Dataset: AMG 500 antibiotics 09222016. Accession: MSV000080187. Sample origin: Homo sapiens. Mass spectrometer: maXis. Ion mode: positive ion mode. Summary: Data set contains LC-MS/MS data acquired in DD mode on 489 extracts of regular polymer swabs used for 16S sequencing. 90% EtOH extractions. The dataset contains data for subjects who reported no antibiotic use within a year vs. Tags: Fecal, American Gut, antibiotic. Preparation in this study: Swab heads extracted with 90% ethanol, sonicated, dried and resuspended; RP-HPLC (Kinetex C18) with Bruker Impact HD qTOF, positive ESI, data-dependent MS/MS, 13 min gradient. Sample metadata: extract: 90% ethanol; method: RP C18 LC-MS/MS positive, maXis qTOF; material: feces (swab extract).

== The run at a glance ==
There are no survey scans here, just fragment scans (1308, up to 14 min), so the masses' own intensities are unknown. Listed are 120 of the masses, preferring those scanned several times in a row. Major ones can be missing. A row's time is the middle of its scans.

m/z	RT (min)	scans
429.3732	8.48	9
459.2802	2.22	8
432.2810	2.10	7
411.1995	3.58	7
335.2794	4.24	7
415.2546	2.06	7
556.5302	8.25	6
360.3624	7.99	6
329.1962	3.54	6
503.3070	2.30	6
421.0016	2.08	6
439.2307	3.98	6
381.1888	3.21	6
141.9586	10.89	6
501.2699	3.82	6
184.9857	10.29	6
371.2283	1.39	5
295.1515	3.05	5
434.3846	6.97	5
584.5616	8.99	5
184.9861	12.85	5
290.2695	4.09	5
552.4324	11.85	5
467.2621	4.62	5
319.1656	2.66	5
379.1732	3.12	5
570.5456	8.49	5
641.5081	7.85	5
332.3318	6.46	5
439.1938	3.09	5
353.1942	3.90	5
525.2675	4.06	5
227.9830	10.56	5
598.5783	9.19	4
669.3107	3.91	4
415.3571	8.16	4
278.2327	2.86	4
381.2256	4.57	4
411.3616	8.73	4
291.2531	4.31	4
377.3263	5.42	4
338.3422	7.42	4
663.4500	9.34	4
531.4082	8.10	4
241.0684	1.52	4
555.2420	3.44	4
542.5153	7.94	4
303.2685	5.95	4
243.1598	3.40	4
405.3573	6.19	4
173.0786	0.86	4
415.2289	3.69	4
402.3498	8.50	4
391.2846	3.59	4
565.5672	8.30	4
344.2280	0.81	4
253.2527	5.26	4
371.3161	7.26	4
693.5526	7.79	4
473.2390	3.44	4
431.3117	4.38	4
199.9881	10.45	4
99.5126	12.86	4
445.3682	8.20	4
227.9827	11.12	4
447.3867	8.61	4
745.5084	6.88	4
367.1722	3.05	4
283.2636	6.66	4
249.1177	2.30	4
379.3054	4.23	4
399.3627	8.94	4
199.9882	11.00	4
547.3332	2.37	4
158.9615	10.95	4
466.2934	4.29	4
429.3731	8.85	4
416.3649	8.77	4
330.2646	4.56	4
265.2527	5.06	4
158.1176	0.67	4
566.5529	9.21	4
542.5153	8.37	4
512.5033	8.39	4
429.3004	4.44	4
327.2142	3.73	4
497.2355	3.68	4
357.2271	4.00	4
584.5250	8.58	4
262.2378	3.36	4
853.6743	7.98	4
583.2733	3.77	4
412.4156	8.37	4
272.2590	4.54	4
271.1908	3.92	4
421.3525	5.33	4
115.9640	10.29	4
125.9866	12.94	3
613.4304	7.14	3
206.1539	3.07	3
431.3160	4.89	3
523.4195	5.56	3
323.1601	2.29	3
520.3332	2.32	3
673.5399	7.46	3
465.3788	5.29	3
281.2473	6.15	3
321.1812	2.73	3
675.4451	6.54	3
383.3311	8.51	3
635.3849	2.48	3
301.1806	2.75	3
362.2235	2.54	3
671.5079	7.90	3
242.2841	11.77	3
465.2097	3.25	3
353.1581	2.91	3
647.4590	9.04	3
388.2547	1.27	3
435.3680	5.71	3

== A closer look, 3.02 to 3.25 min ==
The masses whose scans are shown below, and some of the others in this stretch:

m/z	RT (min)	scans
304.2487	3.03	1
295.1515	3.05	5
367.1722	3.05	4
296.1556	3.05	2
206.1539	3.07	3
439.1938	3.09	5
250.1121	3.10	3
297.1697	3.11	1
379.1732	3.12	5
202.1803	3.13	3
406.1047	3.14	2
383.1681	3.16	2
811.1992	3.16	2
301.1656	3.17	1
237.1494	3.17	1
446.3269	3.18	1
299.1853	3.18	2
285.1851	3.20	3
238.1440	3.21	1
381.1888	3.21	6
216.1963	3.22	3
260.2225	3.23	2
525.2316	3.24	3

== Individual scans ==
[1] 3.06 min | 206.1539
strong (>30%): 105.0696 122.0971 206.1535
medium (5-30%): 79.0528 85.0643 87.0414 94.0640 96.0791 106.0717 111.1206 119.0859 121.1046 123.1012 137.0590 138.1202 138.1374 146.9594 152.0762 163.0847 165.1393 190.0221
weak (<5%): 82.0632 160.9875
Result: C13H20NO+; most likely C13H19NO as [M+H]+. No structure assigned.
Peak formulas, by exact mass: 206.1535 = C13H20NO+ (precursor); 122.0971 = C8H12N+ (loss of C5H8O); 119.0859 = C9H11+ (loss of C4H9NO); 105.0696 = C8H9+ (loss of C5H11NO); 94.0640 = C6H8N+ (loss of C7H12O); 85.0643 = C5H9O+ (loss of C8H11N)
Chance of each structure for C13H19NO [M+H]+: N-(2-phenylethyl)pentanamide, CCCCC(=O)NCCc1ccccc1 42%; 3-methyl-n-(2-phenylethyl)butanamide, CC(C)CC(=O)NCCc1ccccc1 18%; 2,2-dimethyl-N-(2-phenylethyl)propanamide, CC(C)(C)C(=O)NCCc1ccccc1 3%; none of these 37%

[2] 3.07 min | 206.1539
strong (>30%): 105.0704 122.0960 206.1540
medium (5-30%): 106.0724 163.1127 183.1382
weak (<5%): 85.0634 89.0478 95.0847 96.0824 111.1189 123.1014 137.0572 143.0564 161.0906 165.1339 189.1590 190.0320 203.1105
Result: C13H20NO+; most likely C13H19NO as [M+H]+. No structure assigned. A better scan would help confirm this.
Peak formulas, by exact mass: 206.1540 = C13H20NO+ (precursor); 122.0960 = C8H12N+ (loss of C5H8O); 105.0704 = C8H9+ (loss of C5H11NO)
Chance of each structure for C13H19NO [M+H]+: N-(2-phenylethyl)pentanamide, CCCCC(=O)NCCc1ccccc1 38%; 3-methyl-n-(2-phenylethyl)butanamide, CC(C)CC(=O)NCCc1ccccc1 16%; 2,2-dimethyl-N-(2-phenylethyl)propanamide, CC(C)(C)C(=O)NCCc1ccccc1 3%; none of these 43%

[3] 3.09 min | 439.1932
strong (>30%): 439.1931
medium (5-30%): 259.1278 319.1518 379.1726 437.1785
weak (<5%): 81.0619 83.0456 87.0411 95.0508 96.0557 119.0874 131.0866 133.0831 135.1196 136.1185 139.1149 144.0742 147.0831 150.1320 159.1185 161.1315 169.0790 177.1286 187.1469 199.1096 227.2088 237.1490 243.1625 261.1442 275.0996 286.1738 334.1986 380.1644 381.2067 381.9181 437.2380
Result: Ion formula probably C20H32NaO9+.
Peak formulas, by exact mass: 439.1931 = C20H32NaO9+ (precursor); 379.1726 = C18H28NaO7+ (loss of C2H4O2); 261.1442 = C14H22NaO3+ (loss of C6H10O6); 237.1490 = C14H21O3+; 199.1096 = C12H16NaO+; 187.1469 = C14H19+; 161.1315 = C12H17+; 83.0456 = C3H8NaO+

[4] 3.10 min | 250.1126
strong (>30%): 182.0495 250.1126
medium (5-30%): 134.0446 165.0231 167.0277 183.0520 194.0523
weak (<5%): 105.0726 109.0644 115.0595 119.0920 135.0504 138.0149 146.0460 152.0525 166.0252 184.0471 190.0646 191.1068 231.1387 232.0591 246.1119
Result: C11H16N5S+; most likely C11H15N5S as [M+H]+. No structure assigned. A better scan would help confirm this.
Peak formulas, by exact mass: 250.1126 = C11H16N5S+ (precursor); 182.0495 = C6H8N5S+ (loss of C5H8); 165.0231 = C6H5N4S+ (loss of C5H11N)
Chance of each structure for C11H15N5S [M+H]+: N-(3-methylbut-2-enyl)-2-methylsulfanyl-7H-purin-6-amine, CSc1nc(NCC=C(C)C)c2[nH]cnc2n1 13%; none of these 87%

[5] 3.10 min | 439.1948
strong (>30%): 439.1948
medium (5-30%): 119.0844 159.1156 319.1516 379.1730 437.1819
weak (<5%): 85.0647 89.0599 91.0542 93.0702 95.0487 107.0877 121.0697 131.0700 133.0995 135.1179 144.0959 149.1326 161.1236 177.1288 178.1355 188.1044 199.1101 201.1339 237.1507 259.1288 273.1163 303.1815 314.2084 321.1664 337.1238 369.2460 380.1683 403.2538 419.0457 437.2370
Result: C20H32NaO9+; most likely C20H32O9 as [M+Na]+. No structure assigned.
Peak formulas, by exact mass: 439.1948 = C20H32NaO9+ (precursor); 379.1730 = C18H28NaO7+ (loss of C2H4O2); 337.1238 = C15H22NaO7+ (loss of C5H10O2); 321.1664 = C16H26NaO5+ (loss of C4H6O4); 303.1815 = C15H27O6+ (loss of C5H5NaO3); 273.1163 = C9H21O9+ (loss of C11H11Na); 259.1288 = C14H20NaO3+ (loss of C6H12O6); 199.1101 = C12H16NaO+; 159.1156 = C12H15+; 149.1326 = C11H17+; 131.0700 = C6H11O3+; 119.0844 = C9H11+; 95.0487 = C6H7O+; 93.0702 = C7H9+; 91.0542 = C7H7+; 89.0599 = C4H9O2+; 85.0647 = C5H9O+
Chance of each structure for C20H32O9 [M+Na]+: CCCCC(OC(C)=O)C(OC(C)=O)C(OC(C)=O)C(CCCC=O)OC(C)=O 8%; CC(=O)OC(C)CC(CC(CC1CC(OC(C)=O)CCO1)OC(C)=O)OC(C)=O 7%; none of these 85%

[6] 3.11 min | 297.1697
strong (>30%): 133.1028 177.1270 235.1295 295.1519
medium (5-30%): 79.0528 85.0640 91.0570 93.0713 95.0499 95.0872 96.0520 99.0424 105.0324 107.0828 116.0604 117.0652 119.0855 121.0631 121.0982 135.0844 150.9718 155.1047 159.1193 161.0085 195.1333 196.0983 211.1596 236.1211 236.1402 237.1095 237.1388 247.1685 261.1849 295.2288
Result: Ion formula probably C16H25O5+. A better scan would help confirm this.

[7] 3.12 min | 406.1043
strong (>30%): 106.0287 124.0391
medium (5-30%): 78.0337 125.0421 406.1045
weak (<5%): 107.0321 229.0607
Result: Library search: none. Formula candidates: C16H19F3N3O4S+ 0.85; C21H16N3O6+ 0.12. If right, neutral C16H18F3N3O4S, [M+H]+. Under C16H19F3N3O4S+: fragment formulas: 124.0391 C6H6NO2+, 78.0337 C5H4N+.

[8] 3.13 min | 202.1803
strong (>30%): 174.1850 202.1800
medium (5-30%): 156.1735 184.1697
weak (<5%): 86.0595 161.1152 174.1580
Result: C11H24NO2+; most likely C11H23NO2 as [M+H]+. No structure assigned.
Peak formulas, by exact mass: 202.1800 = C11H24NO2+ (precursor); 184.1697 = C11H22NO+ (loss of H2O); 174.1850 = C10H24NO+ (loss of CO); 156.1735 = C10H22N+ (loss of CH2O2); 86.0595 = C4H8NO+ (loss of C7H16O)
Chance of each structure for C11H23NO2 [M+H]+: CCCCCCCCN(C=O)CCO (in silico) 18%; none of these 82%

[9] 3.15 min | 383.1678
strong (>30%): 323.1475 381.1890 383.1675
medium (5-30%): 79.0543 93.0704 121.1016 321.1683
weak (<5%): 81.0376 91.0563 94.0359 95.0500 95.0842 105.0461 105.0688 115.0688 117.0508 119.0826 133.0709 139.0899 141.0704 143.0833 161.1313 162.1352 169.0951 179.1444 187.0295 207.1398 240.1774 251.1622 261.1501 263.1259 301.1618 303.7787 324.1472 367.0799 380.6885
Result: C17H28NaO8+; most likely C17H28O8 as [M+Na]+. No structure assigned. Class: Carboxylic acids and derivatives.
Peak formulas, by exact mass: 383.1675 = C17H28NaO8+ (precursor); 321.1683 = C16H26NaO5+ (loss of CH2O3); 301.1618 = C13H26NaO6+ (loss of C4H2O2); 121.1016 = C9H13+; 93.0704 = C7H9+; 79.0543 = C6H7+
Chance of each structure for C17H28O8 [M+Na]+: 4,6,8-triacetyloxynonan-2-yl acetate, CC(=O)OC(C)CC(CC(CC(C)OC(C)=O)OC(C)=O)OC(C)=O 25%; [5-acetyloxy-3,3-bis(2-acetyloxyethyl)pentyl] acetate, CC(=O)OCCC(CCOC(C)=O)(CCOC(C)=O)CCOC(C)=O 23%; [(2R,3R,4R,5S)-3,4,5-triacetyloxynonan-2-yl] acetate, CCCCC(OC(C)=O)C(OC(C)=O)C(OC(C)=O)C(C)OC(C)=O 8%; none of these 44%

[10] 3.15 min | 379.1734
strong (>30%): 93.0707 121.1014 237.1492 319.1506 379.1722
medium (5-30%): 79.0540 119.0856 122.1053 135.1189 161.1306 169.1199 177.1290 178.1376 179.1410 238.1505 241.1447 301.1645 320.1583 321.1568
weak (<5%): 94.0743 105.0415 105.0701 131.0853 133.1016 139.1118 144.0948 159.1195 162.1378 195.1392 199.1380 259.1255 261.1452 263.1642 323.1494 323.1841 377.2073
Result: C18H28NaO7+; most likely C18H28O7 as [M+Na]+. No structure assigned.
Peak formulas, by exact mass: 379.1722 = C18H28NaO7+ (precursor); 323.1494 = C17H23O6+; 320.1583 = C16H25NaO5+•; 319.1506 = C16H24NaO5+ (loss of C2H4O2); 301.1645 = C15H25O6+ (loss of C3H3NaO); 263.1642 = C16H23O3+ (loss of C2H5NaO4); 261.1452 = C14H22NaO3+ (loss of C4H6O4); 241.1447 = C13H21O4+ (loss of C5H7NaO3); 237.1492 = C14H21O3+ (loss of C4H7NaO4); 179.1410 = C10H20NaO+; 169.1199 = C8H18NaO2+; 139.1118 = C9H15O+; 121.1014 = C9H13+; 119.0856 = C9H11+; 105.0701 = C8H9+; 93.0707 = C7H9+; 79.0540 = C6H7+

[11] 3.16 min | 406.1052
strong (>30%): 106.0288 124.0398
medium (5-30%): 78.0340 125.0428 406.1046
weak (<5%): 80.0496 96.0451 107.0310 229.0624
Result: Formula C16H18F3N3O4S ([M+H]+), rings plus double bonds: 8. No structure assigned.

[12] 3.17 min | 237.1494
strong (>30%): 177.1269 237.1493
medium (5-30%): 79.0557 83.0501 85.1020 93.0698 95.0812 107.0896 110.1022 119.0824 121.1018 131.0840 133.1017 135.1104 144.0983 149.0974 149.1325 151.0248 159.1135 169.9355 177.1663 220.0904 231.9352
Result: Ion formula probably C14H21O3+.

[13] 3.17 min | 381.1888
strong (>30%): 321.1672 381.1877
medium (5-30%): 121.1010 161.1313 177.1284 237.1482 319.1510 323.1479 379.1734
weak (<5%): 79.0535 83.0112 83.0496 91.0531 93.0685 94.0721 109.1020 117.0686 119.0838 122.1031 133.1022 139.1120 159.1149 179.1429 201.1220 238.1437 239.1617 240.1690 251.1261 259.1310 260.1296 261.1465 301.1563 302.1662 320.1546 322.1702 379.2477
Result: C18H30NaO7+; most likely C18H30O7 as [M+Na]+. No structure assigned.
Peak formulas, by exact mass: 381.1877 = C18H30NaO7+ (precursor); 321.1672 = C16H26NaO5+ (loss of C2H4O2); 319.1510 = C16H24NaO5+ (loss of C2H6O2); 239.1617 = C12H24NaO3+ (loss of C6H6O4); 237.1482 = C14H21O3+ (loss of C4H9NaO4); 179.1429 = C12H19O+; 161.1313 = C12H17+; 121.1010 = C9H13+; 109.1020 = C8H13+; 83.0112 = C2H4NaO2+; 79.0535 = C6H7+
Chance of each structure for C18H30O7 [M+Na]+: 2-[6-(2,4-diacetyloxybutyl)-3-methyloxan-2-yl]ethyl acetate, CC(=O)OCCC(CC1CCC(C)C(CCOC(C)=O)O1)OC(C)=O 16%; none of these 84%

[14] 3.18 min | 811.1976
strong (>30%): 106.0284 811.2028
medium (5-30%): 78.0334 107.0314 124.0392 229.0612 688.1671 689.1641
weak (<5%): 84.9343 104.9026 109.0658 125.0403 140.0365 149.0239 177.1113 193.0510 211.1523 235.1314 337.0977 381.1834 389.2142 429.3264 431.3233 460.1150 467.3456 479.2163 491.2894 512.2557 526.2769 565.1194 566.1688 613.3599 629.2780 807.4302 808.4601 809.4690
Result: Comes out with scan 11, and the two masses fit one molecule, C16H18F3N3O4S, as [M+H]+ there and [2M+H]+ here. Without that clue: [M+H]+ of C42H30N6O12, probably inositol hexanicotinate, O=C(OC1C(OC(=O)c2cccnc2)C(OC(=O)c2cccnc2)C(OC(=O)c2cccnc2)C(OC(=O)c2cccnc2)C1OC(=O)c1cccnc1)c1cccnc1.
Peak formulas, by exact mass: 811.2028 = C42H31N6O12+ (precursor); 229.0612 = C12H9N2O3+; 149.0239 = C8H5O3+; 124.0392 = C6H6NO2+; 106.0284 = C6H4NO+; 78.0334 = C5H4N+
Chance of each structure for C42H30N6O12 [M+H]+: inositol hexanicotinate, O=C(OC1C(OC(=O)c2cccnc2)C(OC(=O)c2cccnc2)C(OC(=O)c2cccnc2)C(OC(=O)c2cccnc2)C1OC(=O)c1cccnc1)c1cccnc1 76%; none of these 24%

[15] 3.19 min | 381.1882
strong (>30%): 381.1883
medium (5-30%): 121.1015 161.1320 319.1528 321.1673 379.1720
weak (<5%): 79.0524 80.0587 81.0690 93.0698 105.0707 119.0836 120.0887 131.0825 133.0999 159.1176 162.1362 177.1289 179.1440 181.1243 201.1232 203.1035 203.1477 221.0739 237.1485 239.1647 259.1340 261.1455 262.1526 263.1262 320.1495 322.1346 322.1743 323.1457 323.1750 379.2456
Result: C18H30NaO7+; most likely C18H30O7 as [M+Na]+. No structure assigned.
Peak formulas, by exact mass: 381.1883 = C18H30NaO7+ (precursor); 323.1457 = C15H24NaO6+ (loss of C3H6O); 321.1673 = C16H26NaO5+ (loss of C2H4O2); 261.1455 = C14H22NaO3+ (loss of C4H8O4); 259.1340 = C16H19O3+; 239.1647 = C14H23O3+ (loss of C4H7NaO4); 237.1485 = C14H21O3+ (loss of C4H9NaO4); 179.1440 = C12H19O+; 161.1320 = C12H17+; 121.1015 = C9H13+; 93.0698 = C7H9+
Chance of each structure for C18H30O7 [M+Na]+: 2-[6-(2,4-diacetyloxybutyl)-3-methyloxan-2-yl]ethyl acetate, CC(=O)OCCC(CC1CCC(C)C(CCOC(C)=O)O1)OC(C)=O 16%; none of these 84%

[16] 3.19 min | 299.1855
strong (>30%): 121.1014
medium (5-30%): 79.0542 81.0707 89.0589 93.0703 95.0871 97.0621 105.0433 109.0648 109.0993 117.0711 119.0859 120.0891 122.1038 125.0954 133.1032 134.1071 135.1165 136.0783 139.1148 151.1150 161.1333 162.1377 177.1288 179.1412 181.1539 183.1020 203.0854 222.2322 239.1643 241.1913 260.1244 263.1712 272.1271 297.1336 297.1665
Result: Ion formula C16H27O5+; adduct and structure open.
Peak formulas, by exact mass: 239.1643 = C14H23O3+ (loss of C2H4O2); 183.1020 = C10H15O3+ (loss of C6H12O2); 161.1333 = C12H17+ (loss of C4H10O5); 135.1165 = C10H15+ (loss of C6H12O5); 125.0954 = C8H13O+ (loss of C8H14O4); 121.1014 = C9H13+ (loss of C7H14O5); 119.0859 = C9H11+ (loss of C7H16O5); 109.0648 = C7H9O+ (loss of C9H18O4); 93.0703 = C7H9+; 89.0589 = C4H9O2+; 81.0707 = C6H9+; 79.0542 = C6H7+

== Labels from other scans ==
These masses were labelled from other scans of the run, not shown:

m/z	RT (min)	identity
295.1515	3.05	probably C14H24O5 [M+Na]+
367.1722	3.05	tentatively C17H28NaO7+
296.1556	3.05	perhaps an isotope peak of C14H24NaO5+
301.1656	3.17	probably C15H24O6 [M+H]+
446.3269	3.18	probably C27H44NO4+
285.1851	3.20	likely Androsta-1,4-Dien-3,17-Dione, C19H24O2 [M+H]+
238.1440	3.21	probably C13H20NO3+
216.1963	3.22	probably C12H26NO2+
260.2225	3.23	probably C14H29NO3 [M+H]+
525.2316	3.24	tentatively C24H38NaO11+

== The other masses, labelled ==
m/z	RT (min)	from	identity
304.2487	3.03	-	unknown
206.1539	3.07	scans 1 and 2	probably C13H19NO [M+H]+
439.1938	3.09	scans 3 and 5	probably C20H32O9 [M+Na]+
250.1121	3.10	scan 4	probably C11H15N5S [M+H]+
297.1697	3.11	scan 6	tentatively C16H25O5+
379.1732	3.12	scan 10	probably C18H28O7 [M+Na]+
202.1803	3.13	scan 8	probably C11H23NO2 [M+H]+
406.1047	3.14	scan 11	probably C16H18F3N3O4S [M+H]+
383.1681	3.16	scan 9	probably C17H28O8 [M+Na]+
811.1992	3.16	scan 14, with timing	likely inositol hexanicotinate, C42H30N6O12 [M+H]+, though it may just be [2M+H]+ of the molecule that gives 406.1047 (C16H18F3N3O4S)
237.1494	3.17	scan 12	tentatively C14H21O3+
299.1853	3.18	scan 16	C16H27O5+
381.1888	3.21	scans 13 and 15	probably C18H30O7 [M+Na]+